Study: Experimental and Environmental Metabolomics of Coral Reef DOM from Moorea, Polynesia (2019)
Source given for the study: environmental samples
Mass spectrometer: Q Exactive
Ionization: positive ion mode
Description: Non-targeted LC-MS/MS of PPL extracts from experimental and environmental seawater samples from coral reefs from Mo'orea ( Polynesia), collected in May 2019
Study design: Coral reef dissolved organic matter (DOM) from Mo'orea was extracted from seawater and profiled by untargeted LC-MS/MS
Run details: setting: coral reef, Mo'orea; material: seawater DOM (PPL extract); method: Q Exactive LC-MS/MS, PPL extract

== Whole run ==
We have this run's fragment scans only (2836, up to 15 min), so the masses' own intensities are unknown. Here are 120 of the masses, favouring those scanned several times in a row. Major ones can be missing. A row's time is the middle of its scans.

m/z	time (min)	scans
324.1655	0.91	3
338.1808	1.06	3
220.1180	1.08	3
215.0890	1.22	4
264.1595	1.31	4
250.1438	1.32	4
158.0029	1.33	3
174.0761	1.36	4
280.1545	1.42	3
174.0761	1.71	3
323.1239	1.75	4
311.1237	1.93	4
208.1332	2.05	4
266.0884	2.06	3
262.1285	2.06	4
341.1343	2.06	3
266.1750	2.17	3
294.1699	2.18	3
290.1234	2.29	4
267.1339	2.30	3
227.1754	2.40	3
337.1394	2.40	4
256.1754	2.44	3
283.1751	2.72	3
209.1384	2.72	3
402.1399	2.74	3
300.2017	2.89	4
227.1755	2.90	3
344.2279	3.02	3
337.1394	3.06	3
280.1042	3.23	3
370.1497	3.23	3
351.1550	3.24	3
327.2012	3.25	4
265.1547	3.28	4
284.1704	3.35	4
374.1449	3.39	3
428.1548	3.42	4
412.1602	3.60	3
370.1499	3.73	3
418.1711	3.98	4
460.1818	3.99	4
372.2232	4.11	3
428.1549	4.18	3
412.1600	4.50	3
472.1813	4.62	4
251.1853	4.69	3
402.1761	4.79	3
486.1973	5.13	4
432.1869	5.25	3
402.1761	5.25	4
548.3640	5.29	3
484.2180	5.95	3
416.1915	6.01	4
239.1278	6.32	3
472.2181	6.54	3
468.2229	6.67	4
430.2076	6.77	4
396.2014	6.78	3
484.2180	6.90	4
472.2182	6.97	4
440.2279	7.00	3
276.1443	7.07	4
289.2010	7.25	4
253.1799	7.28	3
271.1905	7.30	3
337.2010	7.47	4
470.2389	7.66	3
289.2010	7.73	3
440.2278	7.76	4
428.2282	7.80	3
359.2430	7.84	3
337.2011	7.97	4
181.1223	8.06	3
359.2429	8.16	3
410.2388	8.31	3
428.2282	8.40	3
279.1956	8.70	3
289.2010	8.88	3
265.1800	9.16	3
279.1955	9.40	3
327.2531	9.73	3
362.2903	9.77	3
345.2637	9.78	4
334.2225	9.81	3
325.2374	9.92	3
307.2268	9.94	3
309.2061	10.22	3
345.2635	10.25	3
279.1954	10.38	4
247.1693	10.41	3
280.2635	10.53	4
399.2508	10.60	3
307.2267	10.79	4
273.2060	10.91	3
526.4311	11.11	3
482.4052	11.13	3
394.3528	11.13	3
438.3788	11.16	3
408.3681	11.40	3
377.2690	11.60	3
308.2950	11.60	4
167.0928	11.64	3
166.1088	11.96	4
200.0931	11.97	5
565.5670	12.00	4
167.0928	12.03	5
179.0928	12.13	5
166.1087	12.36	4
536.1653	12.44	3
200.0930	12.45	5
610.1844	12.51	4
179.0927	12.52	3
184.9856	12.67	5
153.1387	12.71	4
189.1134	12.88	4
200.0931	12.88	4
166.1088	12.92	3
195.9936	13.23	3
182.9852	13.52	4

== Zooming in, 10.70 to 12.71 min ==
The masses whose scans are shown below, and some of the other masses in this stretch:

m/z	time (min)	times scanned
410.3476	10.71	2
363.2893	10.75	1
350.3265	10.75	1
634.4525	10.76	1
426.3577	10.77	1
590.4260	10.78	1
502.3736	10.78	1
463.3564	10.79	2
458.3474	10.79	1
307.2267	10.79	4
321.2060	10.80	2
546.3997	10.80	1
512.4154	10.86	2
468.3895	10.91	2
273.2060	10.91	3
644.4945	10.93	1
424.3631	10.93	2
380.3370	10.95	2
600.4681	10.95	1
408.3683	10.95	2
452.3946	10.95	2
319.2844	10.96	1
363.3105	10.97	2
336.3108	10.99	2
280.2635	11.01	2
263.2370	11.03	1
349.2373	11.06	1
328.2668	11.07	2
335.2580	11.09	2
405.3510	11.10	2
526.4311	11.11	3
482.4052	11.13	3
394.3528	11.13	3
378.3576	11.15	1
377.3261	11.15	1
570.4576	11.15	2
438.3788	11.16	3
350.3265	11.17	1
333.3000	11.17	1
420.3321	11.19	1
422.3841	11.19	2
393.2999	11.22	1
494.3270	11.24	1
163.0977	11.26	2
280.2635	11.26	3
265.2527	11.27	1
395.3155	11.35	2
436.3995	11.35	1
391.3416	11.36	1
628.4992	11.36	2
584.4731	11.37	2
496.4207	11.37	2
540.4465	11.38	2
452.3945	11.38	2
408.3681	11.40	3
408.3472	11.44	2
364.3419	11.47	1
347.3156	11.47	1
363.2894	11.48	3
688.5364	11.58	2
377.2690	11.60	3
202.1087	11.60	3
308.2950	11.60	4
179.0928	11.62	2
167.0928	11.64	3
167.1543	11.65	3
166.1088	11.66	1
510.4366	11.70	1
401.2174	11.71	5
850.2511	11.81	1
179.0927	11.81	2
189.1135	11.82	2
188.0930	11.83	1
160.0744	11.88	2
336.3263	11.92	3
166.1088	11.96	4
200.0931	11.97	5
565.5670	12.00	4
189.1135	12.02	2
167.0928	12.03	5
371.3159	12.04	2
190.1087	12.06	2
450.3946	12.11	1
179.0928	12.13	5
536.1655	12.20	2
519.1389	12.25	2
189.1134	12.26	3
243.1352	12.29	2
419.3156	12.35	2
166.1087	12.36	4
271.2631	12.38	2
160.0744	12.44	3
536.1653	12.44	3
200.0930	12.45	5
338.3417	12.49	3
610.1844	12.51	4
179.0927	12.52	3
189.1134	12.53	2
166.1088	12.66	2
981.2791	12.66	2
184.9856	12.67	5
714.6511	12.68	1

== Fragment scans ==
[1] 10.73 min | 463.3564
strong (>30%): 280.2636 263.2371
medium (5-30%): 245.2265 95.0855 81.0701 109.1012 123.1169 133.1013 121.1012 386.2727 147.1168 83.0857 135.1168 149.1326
Fragments with one fitting formula: 149.1326 C11H17+, 147.1168 C11H15+, 135.1168 C10H15+, 133.1013 C10H13+, 123.1169 C9H15+, 121.1012 C9H13+, 109.1012 C8H13+, 95.0855 C7H11+, 83.0857 C6H11+, 81.0701 C6H9+. Formula candidates: C23H49FN4O2P+ 0.87. The first would be C23H48FN4O2P as [M+H]+. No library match.

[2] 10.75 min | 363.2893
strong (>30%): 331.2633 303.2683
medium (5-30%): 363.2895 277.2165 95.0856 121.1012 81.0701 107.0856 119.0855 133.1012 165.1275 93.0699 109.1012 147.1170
Ion formula C23H39O3+; adduct and structure open.
Peak assignments:
m/z 81.0701 C6H9+
m/z 93.0699 C7H9+
m/z 95.0856 C7H11+
m/z 107.0856 C8H11+
m/z 109.1012 C8H13+
m/z 119.0855 C9H11+
m/z 121.1012 C9H13+
m/z 133.1012 C10H13+
m/z 147.1170 C11H15+
m/z 165.1275 C11H17O+ (C12H22O2 lost)
m/z 277.2165 C18H29O2+ (C5H10O lost)
m/z 303.2683 C21H35O+ (C2H4O2 lost)
m/z 331.2633 C22H35O2+ (CH4O lost)
m/z 363.2895 C23H39O3+ precursor

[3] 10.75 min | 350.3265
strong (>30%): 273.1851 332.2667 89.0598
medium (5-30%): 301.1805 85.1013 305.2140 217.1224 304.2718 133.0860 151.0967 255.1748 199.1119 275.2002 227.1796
Ion formula C19H44NO4+; adduct and structure open. A better scan would help confirm this. Much of the strong signal is not assigned to this ion.

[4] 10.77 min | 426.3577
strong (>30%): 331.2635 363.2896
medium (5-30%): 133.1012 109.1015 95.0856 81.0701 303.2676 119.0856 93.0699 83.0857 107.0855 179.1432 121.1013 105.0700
Ion formula C25H48NO4+; adduct and structure open.
Peak assignments:
m/z 81.0701 C6H9+
m/z 83.0857 C6H11+
m/z 93.0699 C7H9+
m/z 95.0856 C7H11+
m/z 105.0700 C8H9+
m/z 107.0855 C8H11+
m/z 109.1015 C8H13+
m/z 119.0856 C9H11+
m/z 121.1013 C9H13+
m/z 133.1012 C10H13+
m/z 179.1432 C12H19O+
m/z 331.2635 C22H35O2+
m/z 363.2896 C23H39O3+

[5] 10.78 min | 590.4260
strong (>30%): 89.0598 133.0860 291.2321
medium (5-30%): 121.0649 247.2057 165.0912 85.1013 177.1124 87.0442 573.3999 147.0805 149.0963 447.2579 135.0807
Tentatively CCCCCCCCCc1ccc(OCCOCCOCCOCCOCCOCCOCCOCCO)cc1 or a related isomer (C31H56O9, [M+NH4]+).
Peak assignments:
m/z 85.1013 C6H13+
m/z 87.0442 C4H7O2+
m/z 121.0649 C8H9O+
m/z 135.0807 C9H11O+
m/z 147.0805 C10H11O+
m/z 149.0963 C10H13O+
m/z 165.0912 C10H13O2+
m/z 247.2057 C17H27O+
m/z 291.2321 C19H31O2+
m/z 447.2579 C22H39O9+ (C9H21N lost)
m/z 573.3999 C31H57O9+ (NH3 lost)
Structure candidates for C31H56O9 [M+NH4]+, most likely first:
30% CCCCCCCCCc1ccc(OCCOCCOCCOCCOCCOCCOCCOCCO)cc1
20% CCCCCCC(C)(C)c1ccc(OCCOCCOCCOCCOCCOCCOCCOCCO)cc1
50% other

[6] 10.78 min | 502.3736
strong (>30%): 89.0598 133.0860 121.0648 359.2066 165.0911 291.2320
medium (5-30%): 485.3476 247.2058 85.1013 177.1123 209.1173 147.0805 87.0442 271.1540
C27H52NO7+; most likely C27H48O7 as [M+NH4]+. No structure assigned.
Peak assignments:
m/z 85.1013 C6H13+
m/z 87.0442 C4H7O2+
m/z 121.0648 C8H9O+
m/z 147.0805 C10H11O+
m/z 165.0911 C10H13O2+
m/z 209.1173 C12H17O3+
m/z 247.2058 C17H27O+
m/z 271.1540 C14H23O5+
m/z 359.2066 C18H31O7+ (C9H21N lost)
m/z 485.3476 C27H49O7+ (NH3 lost)
Structure candidates for C27H48O7 [M+NH4]+, most likely first:
21% CCCCCCC(C)(C)c1ccc(OCCOCCOCCOCCOCCOCCO)cc1
14% CCCCCCCCCc1ccc(OCCOCCOCCOCCOCCOCCO)cc1
65% other

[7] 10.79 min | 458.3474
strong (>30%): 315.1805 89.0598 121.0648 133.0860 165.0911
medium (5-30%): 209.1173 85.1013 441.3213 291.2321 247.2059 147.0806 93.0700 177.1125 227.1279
C25H48NO6+; most likely C25H44O6 as [M+NH4]+. No structure assigned.
Peak assignments:
m/z 85.1013 C6H13+
m/z 93.0700 C7H9+
m/z 121.0648 C8H9O+
m/z 147.0806 C10H11O+
m/z 165.0911 C10H13O2+
m/z 209.1173 C12H17O3+
m/z 227.1279 C12H19O4+
m/z 247.2059 C17H27O+
m/z 315.1805 C16H27O6+ (C9H21N lost)
m/z 441.3213 C25H45O6+ (NH3 lost)
Structure candidates for C25H44O6 [M+NH4]+, most likely first:
28% CCCCCCC(C)(C)c1ccc(OCCOCCOCCOCCOCCO)cc1
14% CCCCCCCCCc1ccc(OCCOCCOCCOCCOCCO)cc1
58% other

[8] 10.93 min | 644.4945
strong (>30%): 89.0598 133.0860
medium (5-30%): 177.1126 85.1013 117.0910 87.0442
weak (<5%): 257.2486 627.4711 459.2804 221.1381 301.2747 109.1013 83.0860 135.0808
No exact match. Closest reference: Polidocanol, CCCCCCCCCCCCOCCOCCOCCOCCOCCOCCOCCOCCOCCO ([M+NH4]+ 600.4681), shifted by +44.0262 (+C2H4O). (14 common, 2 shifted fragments) So [M+NH4]+ of C32H66O11. The formula is firmer than the structure.
Peak assignments:
m/z 83.0860 C6H11+
m/z 85.1013 C6H13+
m/z 87.0442 C4H7O2+
m/z 89.0598 C4H9O2+
m/z 117.0910 C6H13O2+
m/z 133.0860 C6H13O3+
m/z 177.1126 C8H17O4+
m/z 221.1381 C10H21O5+
m/z 257.2486 C16H33O2+
m/z 301.2747 C18H37O3+
m/z 459.2804 C20H43O11+ (C12H27N lost)

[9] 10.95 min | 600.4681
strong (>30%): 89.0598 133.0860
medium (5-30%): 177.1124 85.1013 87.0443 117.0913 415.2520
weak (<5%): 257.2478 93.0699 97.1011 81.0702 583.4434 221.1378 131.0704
C30H66NO10+; most likely C30H62O10 as [M+NH4]+. No structure assigned.
Peak assignments:
m/z 85.1013 C6H13+
m/z 87.0443 C4H7O2+
m/z 89.0598 C4H9O2+
m/z 93.0699 C7H9+
m/z 117.0913 C6H13O2+
m/z 133.0860 C6H13O3+
m/z 177.1124 C8H17O4+
m/z 257.2478 C16H33O2+
Structure candidates for C30H62O10 [M+NH4]+, most likely first:
51% CCCCCCCCCCOCC(C)OCC(C)OCCOCCOCCOCCOCCOCCOCCO
3% Polidocanol, CCCCCCCCCCCCOCCOCCOCCOCCOCCOCCOCCOCCOCCO
46% other

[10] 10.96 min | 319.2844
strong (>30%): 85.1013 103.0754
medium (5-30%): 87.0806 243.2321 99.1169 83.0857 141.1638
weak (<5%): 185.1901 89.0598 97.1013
Ion formula C18H39O4+; adduct and structure open.
Peak assignments:
m/z 83.0857 C6H11+
m/z 85.1013 C6H13+
m/z 87.0806 C5H11O+
m/z 99.1169 C7H15+
m/z 103.0754 C5H11O2+
m/z 141.1638 C10H21+ (C8H18O4 lost)
m/z 243.2321 C15H31O2+ (C3H8O2 lost)

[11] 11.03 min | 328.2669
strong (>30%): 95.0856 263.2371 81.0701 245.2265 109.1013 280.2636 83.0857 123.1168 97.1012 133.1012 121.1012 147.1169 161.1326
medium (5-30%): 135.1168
Ion formula C19H38NOS+; adduct and structure open. This ion alone may not settle the call.
Peak assignments:
m/z 81.0701 C6H9+
m/z 83.0857 C6H11+
m/z 95.0856 C7H11+
m/z 97.1012 C7H13+
m/z 109.1013 C8H13+
m/z 121.1012 C9H13+
m/z 123.1168 C9H15+
m/z 133.1012 C10H13+
m/z 135.1168 C10H15+
m/z 147.1169 C11H15+
m/z 161.1326 C12H17+
m/z 245.2265 C18H29+
m/z 263.2371 C18H31O+
m/z 280.2636 C18H34NO+ (CH4S lost)

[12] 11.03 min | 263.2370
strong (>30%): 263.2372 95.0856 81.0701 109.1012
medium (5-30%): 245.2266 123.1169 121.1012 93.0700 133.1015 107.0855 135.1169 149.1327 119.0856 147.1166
Ion formula C18H31O+; adduct and structure open. Likely class: Fatty Acyls.
Peak assignments:
m/z 81.0701 C6H9+ (C12H22O lost)
m/z 93.0700 C7H9+ (C11H22O lost)
m/z 95.0856 C7H11+ (C11H20O lost)
m/z 107.0855 C8H11+ (C10H20O lost)
m/z 109.1012 C8H13+ (C10H18O lost)
m/z 119.0856 C9H11+ (C9H20O lost)
m/z 121.1012 C9H13+ (C9H18O lost)
m/z 123.1169 C9H15+ (C9H16O lost)
m/z 133.1015 C10H13+ (C8H18O lost)
m/z 135.1169 C10H15+ (C8H16O lost)
m/z 147.1166 C11H15+ (C7H16O lost)
m/z 149.1327 C11H17+ (C7H14O lost)
m/z 245.2266 C18H29+ (H2O lost)
m/z 263.2372 C18H31O+ precursor

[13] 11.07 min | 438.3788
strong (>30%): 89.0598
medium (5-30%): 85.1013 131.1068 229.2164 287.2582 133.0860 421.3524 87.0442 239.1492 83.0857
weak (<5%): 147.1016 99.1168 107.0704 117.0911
C23H52NO6+; most likely C23H48O6 as [M+NH4]+. No structure assigned.
Peak assignments:
m/z 83.0857 C6H11+
m/z 85.1013 C6H13+
m/z 87.0442 C4H7O2+
m/z 131.1068 C7H15O2+
m/z 229.2164 C14H29O2+
m/z 239.1492 C10H23O6+ (C13H29N lost)
m/z 421.3524 C23H49O6+ (NH3 lost)

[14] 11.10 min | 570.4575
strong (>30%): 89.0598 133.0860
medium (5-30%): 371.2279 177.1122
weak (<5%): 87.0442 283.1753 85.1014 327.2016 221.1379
C29H64NO9+; most likely C29H60O9 as [M+NH4]+. No structure assigned.
Peak assignments:
m/z 87.0442 C4H7O2+
m/z 89.0598 C4H9O2+
m/z 133.0860 C6H13O3+
m/z 177.1122 C8H17O4+
m/z 371.2279 C16H35O9+ (C13H29N lost)
Structure candidates for C29H60O9 [M+NH4]+, most likely first:
26% CCCCCCCCCCCC(C)OCCOCCOCCOCCOCCOCCOCCOCCO
14% CCCCCCCCCCCCCOCCOCCOCCOCCOCCOCCOCCOCCO
4% CCCCCCCCCCC(CC)OCCOCCOCCOCCOCCOCCOCCOCCO (in silico)
3% CCCCCCC(CCCCCC)OCCOCCOCCOCCOCCOCCOCCOCCO (in silico)
53% other

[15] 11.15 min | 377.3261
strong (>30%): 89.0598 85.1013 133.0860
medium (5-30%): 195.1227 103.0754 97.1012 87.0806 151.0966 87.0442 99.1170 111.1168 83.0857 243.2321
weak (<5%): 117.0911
Ion formula C21H45O5+; adduct and structure open.
Peak assignments:
m/z 83.0857 C6H11+
m/z 85.1013 C6H13+
m/z 87.0442 C4H7O2+
m/z 87.0806 C5H11O+
m/z 97.1012 C7H13+
m/z 99.1170 C7H15+
m/z 103.0754 C5H11O2+
m/z 111.1168 C8H15+
m/z 117.0911 C6H13O2+
m/z 151.0966 C6H15O4+
m/z 195.1227 C8H19O5+ (C13H26 lost)
m/z 243.2321 C15H31O2+ (C6H14O3 lost)

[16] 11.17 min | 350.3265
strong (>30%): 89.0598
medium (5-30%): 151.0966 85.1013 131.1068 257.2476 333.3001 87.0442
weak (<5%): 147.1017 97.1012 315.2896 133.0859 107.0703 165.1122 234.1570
C19H44NO4+; most likely C19H40O4 as [M+NH4]+. No structure assigned.
Peak assignments:
m/z 85.1013 C6H13+
m/z 87.0442 C4H7O2+
m/z 97.1012 C7H13+
m/z 131.1068 C7H15O2+
m/z 147.1017 C7H15O3+
m/z 151.0966 C6H15O4+ (C13H29N lost)
m/z 257.2476 C16H33O2+
m/z 333.3001 C19H41O4+ (NH3 lost)
Structure candidates for C19H40O4 [M+NH4]+, most likely first:
46% 2-[2-(2-tridecoxyethoxy)ethoxy]ethanol, CCCCCCCCCCCCCOCCOCCOCCO
5% 2-[2-[2-(11-methyldodecoxy)ethoxy]ethoxy]ethanol, CC(C)CCCCCCCCCCOCCOCCOCCO
3% CCCCCCCCCCCCOCCCOCCOCCO (in silico)
46% other

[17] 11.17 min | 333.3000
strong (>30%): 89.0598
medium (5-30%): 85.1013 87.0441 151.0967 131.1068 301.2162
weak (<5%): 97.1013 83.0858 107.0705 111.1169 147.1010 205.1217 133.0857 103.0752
Comes out with scan 16, and the two masses fit one molecule, C19H40O4, as [M+NH4]+ there and [M+H]+ here. Tentatively 2-[2-(2-tridecoxyethoxy)ethoxy]ethanol, CCCCCCCCCCCCCOCCOCCOCCO or a related isomer (C19H40O4, [M+H]+). Likely class: Organooxygen compounds.
Peak assignments:
m/z 85.1013 C6H13+
m/z 87.0441 C4H7O2+
m/z 97.1013 C7H13+
m/z 131.1068 C7H15O2+
m/z 151.0967 C6H15O4+ (C13H26 lost)

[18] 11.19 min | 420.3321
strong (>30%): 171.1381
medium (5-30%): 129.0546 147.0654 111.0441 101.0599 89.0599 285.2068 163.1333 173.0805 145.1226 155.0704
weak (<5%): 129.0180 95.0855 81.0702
C22H46NO6+; most likely C22H42O6 as [M+NH4]+. No structure assigned.
Peak assignments:
m/z 101.0599 C5H9O2+
m/z 111.0441 C6H7O2+
m/z 129.0546 C6H9O3+
m/z 145.1226 C8H17O2+
m/z 147.0654 C6H11O4+
m/z 155.0704 C8H11O3+
m/z 163.1333 C8H19O3+
m/z 171.1381 C10H19O2+
m/z 173.0805 C8H13O4+

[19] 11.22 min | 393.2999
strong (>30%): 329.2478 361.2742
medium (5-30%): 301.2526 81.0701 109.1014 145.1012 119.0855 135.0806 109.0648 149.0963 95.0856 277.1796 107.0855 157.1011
Ion formula C24H41O4+; adduct and structure open.
Peak assignments:
m/z 81.0701 C6H9+
m/z 95.0856 C7H11+
m/z 107.0855 C8H11+
m/z 109.0648 C7H9O+
m/z 109.1014 C8H13+
m/z 119.0855 C9H11+
m/z 135.0806 C9H11O+
m/z 145.1012 C11H13+
m/z 149.0963 C10H13O+
m/z 157.1011 C12H13+
m/z 277.1796 C17H25O3+ (C7H16O lost)
m/z 301.2526 C21H33O+ (C3H8O3 lost)
m/z 329.2478 C22H33O2+
m/z 361.2742 C23H37O3+ (CH4O lost)

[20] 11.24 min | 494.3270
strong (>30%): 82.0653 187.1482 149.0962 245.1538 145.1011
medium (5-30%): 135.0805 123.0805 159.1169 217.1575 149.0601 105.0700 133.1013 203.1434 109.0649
Ion formula probably C31H44NO4+.
Peak assignments:
m/z 82.0653 C5H8N+
m/z 105.0700 C8H9+
m/z 109.0649 C7H9O+
m/z 123.0805 C8H11O+
m/z 133.1013 C10H13+
m/z 135.0805 C9H11O+
m/z 145.1011 C11H13+
m/z 149.0601 C9H9O2+
m/z 149.0962 C10H13O+
m/z 159.1169 C12H15+
m/z 187.1482 C14H19+
m/z 203.1434 C14H19O+
m/z 245.1538 C16H21O2+

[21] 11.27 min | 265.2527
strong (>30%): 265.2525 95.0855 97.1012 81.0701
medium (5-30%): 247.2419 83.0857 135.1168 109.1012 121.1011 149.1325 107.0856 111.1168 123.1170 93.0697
Ion formula C18H33O+; adduct and structure open.
Peak assignments:
m/z 81.0701 C6H9+ (C12H24O lost)
m/z 83.0857 C6H11+ (C12H22O lost)
m/z 93.0697 C7H9+ (C11H24O lost)
m/z 95.0855 C7H11+ (C11H22O lost)
m/z 97.1012 C7H13+ (C11H20O lost)
m/z 107.0856 C8H11+ (C10H22O lost)
m/z 109.1012 C8H13+ (C10H20O lost)
m/z 111.1168 C8H15+ (C10H18O lost)
m/z 121.1011 C9H13+ (C9H20O lost)
m/z 123.1170 C9H15+ (C9H18O lost)
m/z 135.1168 C10H15+ (C8H18O lost)
m/z 149.1325 C11H17+ (C7H16O lost)
m/z 247.2419 C18H31+ (H2O lost)
m/z 265.2525 C18H33O+ precursor

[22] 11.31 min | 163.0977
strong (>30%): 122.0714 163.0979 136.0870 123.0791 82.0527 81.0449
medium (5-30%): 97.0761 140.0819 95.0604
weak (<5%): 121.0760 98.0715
Ion formula C8H11N4+; adduct and structure open.
Peak assignments:
m/z 81.0449 C4H5N2+ (C4H6N2 lost)
m/z 95.0604 C5H7N2+ (C3H4N2 lost)
m/z 97.0761 C5H9N2+ (C3H2N2 lost)
m/z 122.0714 C6H8N3+ (C2H3N lost)
m/z 123.0791 C6H9N3+•
m/z 136.0870 C7H10N3+ (HCN lost)
m/z 163.0979 C8H11N4+ precursor

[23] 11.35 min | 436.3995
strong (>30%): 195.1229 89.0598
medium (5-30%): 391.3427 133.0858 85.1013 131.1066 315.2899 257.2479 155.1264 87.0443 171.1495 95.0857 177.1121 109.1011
C24H54NO5+; most likely C24H50O5 as [M+NH4]+. No structure assigned.
Peak assignments:
m/z 85.1013 C6H13+
m/z 87.0443 C4H7O2+
m/z 95.0857 C7H11+
m/z 109.1011 C8H13+
m/z 131.1066 C7H15O2+
m/z 195.1229 C8H19O5+
m/z 391.3427 C22H47O5+ (C2H7N lost)
Structure candidates for C24H50O5 [M+NH4]+, most likely first:
51% 2-[2-[2-(2-hexadecoxyethoxy)ethoxy]ethoxy]ethanol, CCCCCCCCCCCCCCCCOCCOCCOCCOCCO
49% other

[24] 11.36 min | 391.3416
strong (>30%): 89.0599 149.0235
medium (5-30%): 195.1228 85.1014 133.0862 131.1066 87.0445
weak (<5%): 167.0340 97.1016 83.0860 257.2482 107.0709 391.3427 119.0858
Ion formula C22H47O5+; adduct and structure open. Likely class: Organooxygen compounds.
Peak assignments:
m/z 85.1014 C6H13+
m/z 87.0445 C4H7O2+
m/z 97.1016 C7H13+
m/z 131.1066 C7H15O2+
m/z 195.1228 C8H19O5+ (C14H28 lost)
m/z 391.3427 C22H47O5+ precursor

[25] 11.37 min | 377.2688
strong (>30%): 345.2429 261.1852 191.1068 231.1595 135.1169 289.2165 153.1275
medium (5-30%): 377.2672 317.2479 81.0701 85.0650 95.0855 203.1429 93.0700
Ion formula C23H37O4+; adduct and structure open.
Peak assignments:
m/z 81.0701 C6H9+
m/z 85.0650 C5H9O+
m/z 93.0700 C7H9+
m/z 95.0855 C7H11+
m/z 135.1169 C10H15+
m/z 153.1275 C10H17O+
m/z 191.1068 C12H15O2+ (C11H22O2 lost)
m/z 203.1429 C14H19O+ (C9H18O3 lost)
m/z 231.1595 C12H23O4+ (C11H14 lost)
m/z 261.1852 C17H25O2+ (C6H12O2 lost)
m/z 289.2165 C19H29O2+ (C4H8O2 lost)
m/z 317.2479 C21H33O2+ (C2H4O2 lost)
m/z 345.2429 C22H33O3+ (CH4O lost)
m/z 377.2672 C23H37O4+ precursor

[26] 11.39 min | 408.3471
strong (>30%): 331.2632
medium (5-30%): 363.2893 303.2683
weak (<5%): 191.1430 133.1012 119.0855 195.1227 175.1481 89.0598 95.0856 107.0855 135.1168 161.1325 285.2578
Ion formula probably C25H46NO3+.
Peak assignments:
m/z 191.1430 C13H19O+
m/z 303.2683 C21H35O+ (C4H11NO2 lost)
m/z 331.2632 C22H35O2+
m/z 363.2893 C23H39O3+ (C2H7N lost)

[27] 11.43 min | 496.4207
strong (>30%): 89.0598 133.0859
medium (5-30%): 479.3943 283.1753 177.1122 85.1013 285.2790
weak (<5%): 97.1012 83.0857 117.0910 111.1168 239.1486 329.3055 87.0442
C26H58NO7+; most likely C26H54O7 as [M+NH4]+. No structure assigned. Likely class: Organooxygen compounds.
Peak assignments:
m/z 85.1013 C6H13+
m/z 97.1012 C7H13+
m/z 283.1753 C12H27O7+
m/z 479.3943 C26H55O7+ (NH3 lost)
Structure candidates for C26H54O7 [M+NH4]+, most likely first:
57% 3,6,9,12,15,18-Hexaoxadotriacontan-1-ol, CCCCCCCCCCCCCCOCCOCCOCCOCCOCCOCCO
43% other

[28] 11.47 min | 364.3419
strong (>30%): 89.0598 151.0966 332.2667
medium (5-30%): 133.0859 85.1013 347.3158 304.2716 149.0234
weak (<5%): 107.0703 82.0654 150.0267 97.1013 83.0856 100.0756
Tentatively 2-[2-(2-tetradecoxyethoxy)ethoxy]ethanol, CCCCCCCCCCCCCCOCCOCCOCCO or a related isomer (C20H42O4, [M+NH4]+).
Peak assignments:
m/z 85.1013 C6H13+
m/z 107.0703 C4H11O3+
m/z 151.0966 C6H15O4+
m/z 347.3158 C20H43O4+ (NH3 lost)

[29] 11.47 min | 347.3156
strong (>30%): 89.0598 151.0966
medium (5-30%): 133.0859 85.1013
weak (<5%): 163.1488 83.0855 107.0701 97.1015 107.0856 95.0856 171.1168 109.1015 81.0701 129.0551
Appears at about the same time as scan 28, and together they fit one molecule, C20H42O4, as [M+NH4]+ there and [M+H]+ here. The ion is then C20H43O4+.
Peak assignments:
m/z 85.1013 C6H13+
m/z 151.0966 C6H15O4+ (C14H28 lost)

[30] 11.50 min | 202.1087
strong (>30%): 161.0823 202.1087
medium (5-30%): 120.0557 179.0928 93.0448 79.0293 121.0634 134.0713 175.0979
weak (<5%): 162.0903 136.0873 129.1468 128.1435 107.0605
Ion formula C10H12N5+; adduct and structure open.
Peak assignments:
m/z 79.0293 C4H3N2+ (C6H9N3 lost)
m/z 93.0448 C5H5N2+ (C5H7N3 lost)
m/z 120.0557 C6H6N3+ (C4H6N2 lost)
m/z 134.0713 C7H8N3+ (C3H4N2 lost)
m/z 161.0823 C8H9N4+ (C2H3N lost)
m/z 175.0979 C9H11N4+ (HCN lost)
m/z 202.1087 C10H12N5+ precursor

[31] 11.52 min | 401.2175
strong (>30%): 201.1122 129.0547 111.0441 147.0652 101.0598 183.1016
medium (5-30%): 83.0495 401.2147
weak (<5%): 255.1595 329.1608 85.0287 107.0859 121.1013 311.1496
Ion formula C20H33O8+; adduct and structure open. Likely class: Carboxylic acids and derivatives.
Peak assignments:
m/z 83.0495 C5H7O+
m/z 101.0598 C5H9O2+
m/z 111.0441 C6H7O2+
m/z 129.0547 C6H9O3+
m/z 147.0652 C6H11O4+
m/z 183.1016 C10H15O3+
m/z 201.1122 C10H17O4+
m/z 255.1595 C14H23O4+ (C6H10O4 lost)
m/z 401.2147 C20H33O8+ precursor

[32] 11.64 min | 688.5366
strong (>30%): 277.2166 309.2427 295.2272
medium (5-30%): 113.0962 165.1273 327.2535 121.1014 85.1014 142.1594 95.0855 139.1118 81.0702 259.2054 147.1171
Formula candidates: C38H74NO9+ 0.63. The first would be C38H73NO9 as [M+H]+. If C38H74NO9+: fragments: 327.2535 C19H35O4+, 309.2427 C19H33O3+, 295.2272 C18H31O3+, 277.2166 C18H29O2+, 259.2054 C18H27O+, 165.1273 C11H17O+, 147.1171 C11H15+, 142.1594 C9H20N+, 139.1118 C9H15O+, 121.1014 C9H13+, 113.0962 C7H13O+, 95.0855 C7H11+, 85.1014 C6H13+, 81.0702 C6H9+. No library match.

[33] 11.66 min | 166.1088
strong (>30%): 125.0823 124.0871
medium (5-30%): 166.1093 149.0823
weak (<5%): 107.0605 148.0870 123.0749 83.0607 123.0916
Ion formula C7H12N5+; adduct and structure open.
Peak assignments:
m/z 107.0605 C6H7N2+ (CH5N3 lost)
m/z 124.0871 C6H10N3+ (CH2N2 lost)
m/z 125.0823 C5H9N4+ (C2H3N lost)
m/z 149.0823 C7H9N4+ (NH3 lost)
m/z 166.1093 C7H12N5+ precursor

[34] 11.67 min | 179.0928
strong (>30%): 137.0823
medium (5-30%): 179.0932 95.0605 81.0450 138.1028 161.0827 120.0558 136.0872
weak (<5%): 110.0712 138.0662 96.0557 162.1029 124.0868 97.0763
Ion formula C8H11N4O+; adduct and structure open.
Peak assignments:
m/z 81.0450 C4H5N2+ (C4H6N2O lost)
m/z 95.0605 C5H7N2+ (C3H4N2O lost)
m/z 96.0557 C4H6N3+ (C4H5NO lost)
m/z 110.0712 C5H8N3+ (C3H3NO lost)
m/z 120.0558 C6H6N3+ (C2H5NO lost)
m/z 136.0872 C7H10N3+ (HNCO lost)
m/z 137.0823 C6H9N4+ (C2H2O lost)
m/z 138.0662 C6H8N3O+ (C2H3N lost)
m/z 161.0827 C8H9N4+ (H2O lost)
m/z 179.0932 C8H11N4O+ precursor

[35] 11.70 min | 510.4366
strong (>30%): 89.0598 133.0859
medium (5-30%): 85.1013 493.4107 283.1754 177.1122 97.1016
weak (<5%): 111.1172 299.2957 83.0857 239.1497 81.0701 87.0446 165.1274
C27H60NO7+; most likely C27H56O7 as [M+NH4]+. No structure assigned.
Peak assignments:
m/z 85.1013 C6H13+
m/z 97.1016 C7H13+
m/z 111.1172 C8H15+
m/z 283.1754 C12H27O7+
m/z 493.4107 C27H57O7+ (NH3 lost)
Structure candidates for C27H56O7 [M+NH4]+, most likely first:
50% CCCCCCCCCCCCCCCOCCOCCOCCOCCOCCOCCO
50% other

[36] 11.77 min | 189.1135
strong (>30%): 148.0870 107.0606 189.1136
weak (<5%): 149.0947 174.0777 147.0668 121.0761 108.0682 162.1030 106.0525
Ion formula C10H13N4+; adduct and structure open.
Peak assignments:
m/z 107.0606 C6H7N2+ (C4H6N2 lost)
m/z 148.0870 C8H10N3+ (C2H3N lost)
m/z 189.1136 C10H13N4+ precursor

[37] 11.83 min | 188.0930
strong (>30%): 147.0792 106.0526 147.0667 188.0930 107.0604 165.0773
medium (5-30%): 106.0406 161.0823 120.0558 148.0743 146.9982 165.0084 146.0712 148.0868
Ion formula C9H10N5+; adduct and structure open.
Peak assignments:
m/z 106.0406 C5H4N3+ (C4H6N2 lost)
m/z 106.0526 C6H6N2+•
m/z 107.0604 C6H7N2+ (C3H3N3 lost)
m/z 120.0558 C6H6N3+ (C3H4N2 lost)
m/z 146.0712 C8H8N3+ (CH2N2 lost)
m/z 147.0667 C7H7N4+ (C2H3N lost)
m/z 147.0792 C8H9N3+•
m/z 148.0743 C7H8N4+•
m/z 148.0868 C8H10N3+ (CN2 lost)
m/z 161.0823 C8H9N4+ (HCN lost)
m/z 188.0930 C9H10N5+ precursor

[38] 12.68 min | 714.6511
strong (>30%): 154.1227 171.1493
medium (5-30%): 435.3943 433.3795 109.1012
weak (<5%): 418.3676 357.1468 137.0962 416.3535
Formula candidates: C45H84N3O3+ 0.51. The first would be C45H83N3O3 as [M+H]+. If C45H84N3O3+: assigned product ions: 435.3943 C27H51N2O2+, 433.3795 C27H49N2O2+, 171.1493 C9H19N2O+, 154.1227 C9H16NO+, 109.1012 C8H13+. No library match.

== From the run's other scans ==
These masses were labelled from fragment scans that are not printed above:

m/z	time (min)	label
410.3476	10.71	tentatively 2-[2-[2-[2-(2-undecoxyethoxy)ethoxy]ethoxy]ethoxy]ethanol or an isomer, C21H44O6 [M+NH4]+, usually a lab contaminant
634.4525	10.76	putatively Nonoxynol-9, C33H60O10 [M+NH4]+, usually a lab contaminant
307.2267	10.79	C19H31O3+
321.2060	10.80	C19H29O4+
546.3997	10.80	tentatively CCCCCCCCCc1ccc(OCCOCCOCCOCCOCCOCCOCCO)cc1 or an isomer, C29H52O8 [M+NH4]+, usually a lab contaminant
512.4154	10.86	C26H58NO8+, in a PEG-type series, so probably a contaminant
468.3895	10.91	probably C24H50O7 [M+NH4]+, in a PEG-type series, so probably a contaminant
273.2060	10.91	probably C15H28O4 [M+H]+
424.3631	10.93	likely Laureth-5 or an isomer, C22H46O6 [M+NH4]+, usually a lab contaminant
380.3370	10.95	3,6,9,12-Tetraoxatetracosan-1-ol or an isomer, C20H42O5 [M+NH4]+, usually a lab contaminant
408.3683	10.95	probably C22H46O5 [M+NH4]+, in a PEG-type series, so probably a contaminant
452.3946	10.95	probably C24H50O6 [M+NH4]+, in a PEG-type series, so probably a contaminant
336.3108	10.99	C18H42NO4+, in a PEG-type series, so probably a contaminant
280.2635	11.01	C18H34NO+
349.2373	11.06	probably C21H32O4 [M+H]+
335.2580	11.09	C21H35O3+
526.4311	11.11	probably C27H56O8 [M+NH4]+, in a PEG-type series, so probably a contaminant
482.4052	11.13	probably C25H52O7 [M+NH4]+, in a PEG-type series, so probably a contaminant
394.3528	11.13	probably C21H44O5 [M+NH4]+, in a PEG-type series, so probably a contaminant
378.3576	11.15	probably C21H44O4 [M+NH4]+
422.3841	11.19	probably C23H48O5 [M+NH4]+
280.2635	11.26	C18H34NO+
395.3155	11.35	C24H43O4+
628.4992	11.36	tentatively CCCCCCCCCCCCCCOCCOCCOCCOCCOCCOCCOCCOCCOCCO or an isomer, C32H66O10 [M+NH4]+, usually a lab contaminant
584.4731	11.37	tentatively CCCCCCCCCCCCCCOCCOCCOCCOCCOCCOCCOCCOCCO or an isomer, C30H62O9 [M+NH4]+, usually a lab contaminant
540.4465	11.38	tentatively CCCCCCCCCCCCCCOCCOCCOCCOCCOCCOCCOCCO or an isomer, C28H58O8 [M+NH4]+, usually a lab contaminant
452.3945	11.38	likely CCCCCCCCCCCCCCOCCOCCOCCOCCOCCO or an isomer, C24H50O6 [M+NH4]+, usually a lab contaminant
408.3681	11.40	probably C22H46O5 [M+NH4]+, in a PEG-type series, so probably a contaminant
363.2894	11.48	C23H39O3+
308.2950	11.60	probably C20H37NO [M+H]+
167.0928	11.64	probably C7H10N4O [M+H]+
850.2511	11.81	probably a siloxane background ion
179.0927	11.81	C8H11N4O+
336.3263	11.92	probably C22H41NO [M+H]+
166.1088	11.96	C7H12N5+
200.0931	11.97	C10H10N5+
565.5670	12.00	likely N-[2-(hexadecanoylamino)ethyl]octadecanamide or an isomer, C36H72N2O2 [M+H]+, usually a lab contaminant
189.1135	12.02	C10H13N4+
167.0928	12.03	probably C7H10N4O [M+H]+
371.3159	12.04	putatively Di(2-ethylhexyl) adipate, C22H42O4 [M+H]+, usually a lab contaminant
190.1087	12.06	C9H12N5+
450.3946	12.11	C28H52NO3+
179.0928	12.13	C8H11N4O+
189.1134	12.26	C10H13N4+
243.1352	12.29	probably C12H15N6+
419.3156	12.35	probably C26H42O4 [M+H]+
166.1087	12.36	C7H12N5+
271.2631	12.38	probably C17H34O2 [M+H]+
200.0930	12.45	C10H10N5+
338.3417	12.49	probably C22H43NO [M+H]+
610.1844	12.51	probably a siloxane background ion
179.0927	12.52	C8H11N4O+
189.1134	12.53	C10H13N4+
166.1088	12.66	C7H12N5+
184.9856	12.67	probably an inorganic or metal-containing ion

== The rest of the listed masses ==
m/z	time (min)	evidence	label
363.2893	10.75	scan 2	C23H39O3+
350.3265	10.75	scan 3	probably C19H44NO4+ (the spectrum may be mixed), in a PEG-type series, so probably a contaminant
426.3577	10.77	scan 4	C25H48NO4+
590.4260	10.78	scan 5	tentatively CCCCCCCCCc1ccc(OCCOCCOCCOCCOCCOCCOCCOCCO)cc1 or an isomer, C31H56O9 [M+NH4]+, usually a lab contaminant
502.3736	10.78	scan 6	probably C27H48O7 [M+NH4]+, in a PEG-type series, so probably a contaminant
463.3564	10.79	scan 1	not assigned
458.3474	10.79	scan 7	probably C25H44O6 [M+NH4]+, in a PEG-type series, so probably a contaminant
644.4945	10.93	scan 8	probably C32H66O11 [M+NH4]+, in a PEG-type series, so probably a contaminant
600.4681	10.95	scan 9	probably C30H62O10 [M+NH4]+, in a PEG-type series, so probably a contaminant
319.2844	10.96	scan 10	C18H39O4+
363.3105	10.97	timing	probably [M+H]+ of the molecule that gives 380.3370 (3,6,9,12-Tetraoxatetracosan-1-ol or an isomer), usually a lab contaminant
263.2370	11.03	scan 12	C18H31O+
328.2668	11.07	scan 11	probably C19H38NOS+
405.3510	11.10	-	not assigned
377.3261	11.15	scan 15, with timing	probably [M+H]+ of the molecule that gives 394.3528 (C21H44O5), in a PEG-type series, so probably a contaminant
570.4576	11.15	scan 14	probably C29H60O9 [M+NH4]+, in a PEG-type series, so probably a contaminant
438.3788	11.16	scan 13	probably C23H48O6 [M+NH4]+, in a PEG-type series, so probably a contaminant
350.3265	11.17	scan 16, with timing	probably [M+NH4]+ of the molecule that gives 333.3000 (tentatively 2-[2-(2-tridecoxyethoxy)ethoxy]ethanol or an isomer), usually a lab contaminant
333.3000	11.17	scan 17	tentatively 2-[2-(2-tridecoxyethoxy)ethoxy]ethanol or an isomer, C19H40O4 [M+H]+, usually a lab contaminant
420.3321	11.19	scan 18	probably C22H42O6 [M+NH4]+
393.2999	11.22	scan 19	C24H41O4+
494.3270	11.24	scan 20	tentatively C31H44NO4+
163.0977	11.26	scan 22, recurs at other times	C8H11N4+ (perhaps background, or a peak's tail)
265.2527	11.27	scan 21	C18H33O+
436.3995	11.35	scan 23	probably C24H50O5 [M+NH4]+
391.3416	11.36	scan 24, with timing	probably [M+H]+ of the molecule that gives 408.3681 (C22H46O5), in a PEG-type series, so probably a contaminant
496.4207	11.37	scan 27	probably C26H54O7 [M+NH4]+, in a PEG-type series, so probably a contaminant
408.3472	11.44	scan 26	tentatively C25H46NO3+
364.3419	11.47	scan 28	tentatively 2-[2-(2-tetradecoxyethoxy)ethoxy]ethanol or an isomer, C20H42O4 [M+NH4]+, usually a lab contaminant
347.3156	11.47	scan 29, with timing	probably [M+H]+ of the molecule that gives 364.3419 (tentatively 2-[2-(2-tetradecoxyethoxy)ethoxy]ethanol or an isomer), usually a lab contaminant
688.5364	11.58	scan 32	not assigned
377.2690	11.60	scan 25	C23H37O4+
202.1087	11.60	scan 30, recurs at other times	C10H12N5+ (perhaps background, or a peak's tail)
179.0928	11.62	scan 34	C8H11N4O+
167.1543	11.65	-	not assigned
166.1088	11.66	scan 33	C7H12N5+
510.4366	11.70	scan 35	probably C27H56O7 [M+NH4]+
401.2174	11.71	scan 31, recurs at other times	C20H33O8+ (perhaps background, or a peak's tail)
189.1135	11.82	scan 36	C10H13N4+
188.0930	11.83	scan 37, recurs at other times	C9H10N5+ (perhaps background, or a peak's tail)
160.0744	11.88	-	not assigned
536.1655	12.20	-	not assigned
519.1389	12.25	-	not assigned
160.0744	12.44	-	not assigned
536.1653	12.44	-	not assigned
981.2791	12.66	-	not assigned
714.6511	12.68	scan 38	not assigned

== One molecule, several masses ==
- At 10.95 min, 2 masses probably come from one molecule, 3,6,9,12-Tetraoxatetracosan-1-ol or an isomer (C20H42O5), usually a lab contaminant: 380.3370 [M+NH4]+ and 363.3105 [M+H]+.
- At 11.13 min, 2 masses probably come from one molecule, C21H44O5, in a PEG-type series, so probably a contaminant: 394.3528 [M+NH4]+ and 377.3261 [M+H]+.
- At 11.17 min, 2 masses probably come from one molecule, tentatively 2-[2-(2-tridecoxyethoxy)ethoxy]ethanol or an isomer (C19H40O4), usually a lab contaminant: 333.3000 [M+H]+ and 350.3265 [M+NH4]+.
- At 11.40 min, 2 masses probably come from one molecule, C22H46O5, in a PEG-type series, so probably a contaminant: 408.3681 [M+NH4]+ and 391.3416 [M+H]+.
- At 11.47 min, 2 masses probably come from one molecule, tentatively 2-[2-(2-tetradecoxyethoxy)ethoxy]ethanol or an isomer (C20H42O4), usually a lab contaminant: 364.3419 [M+NH4]+ and 347.3156 [M+H]+.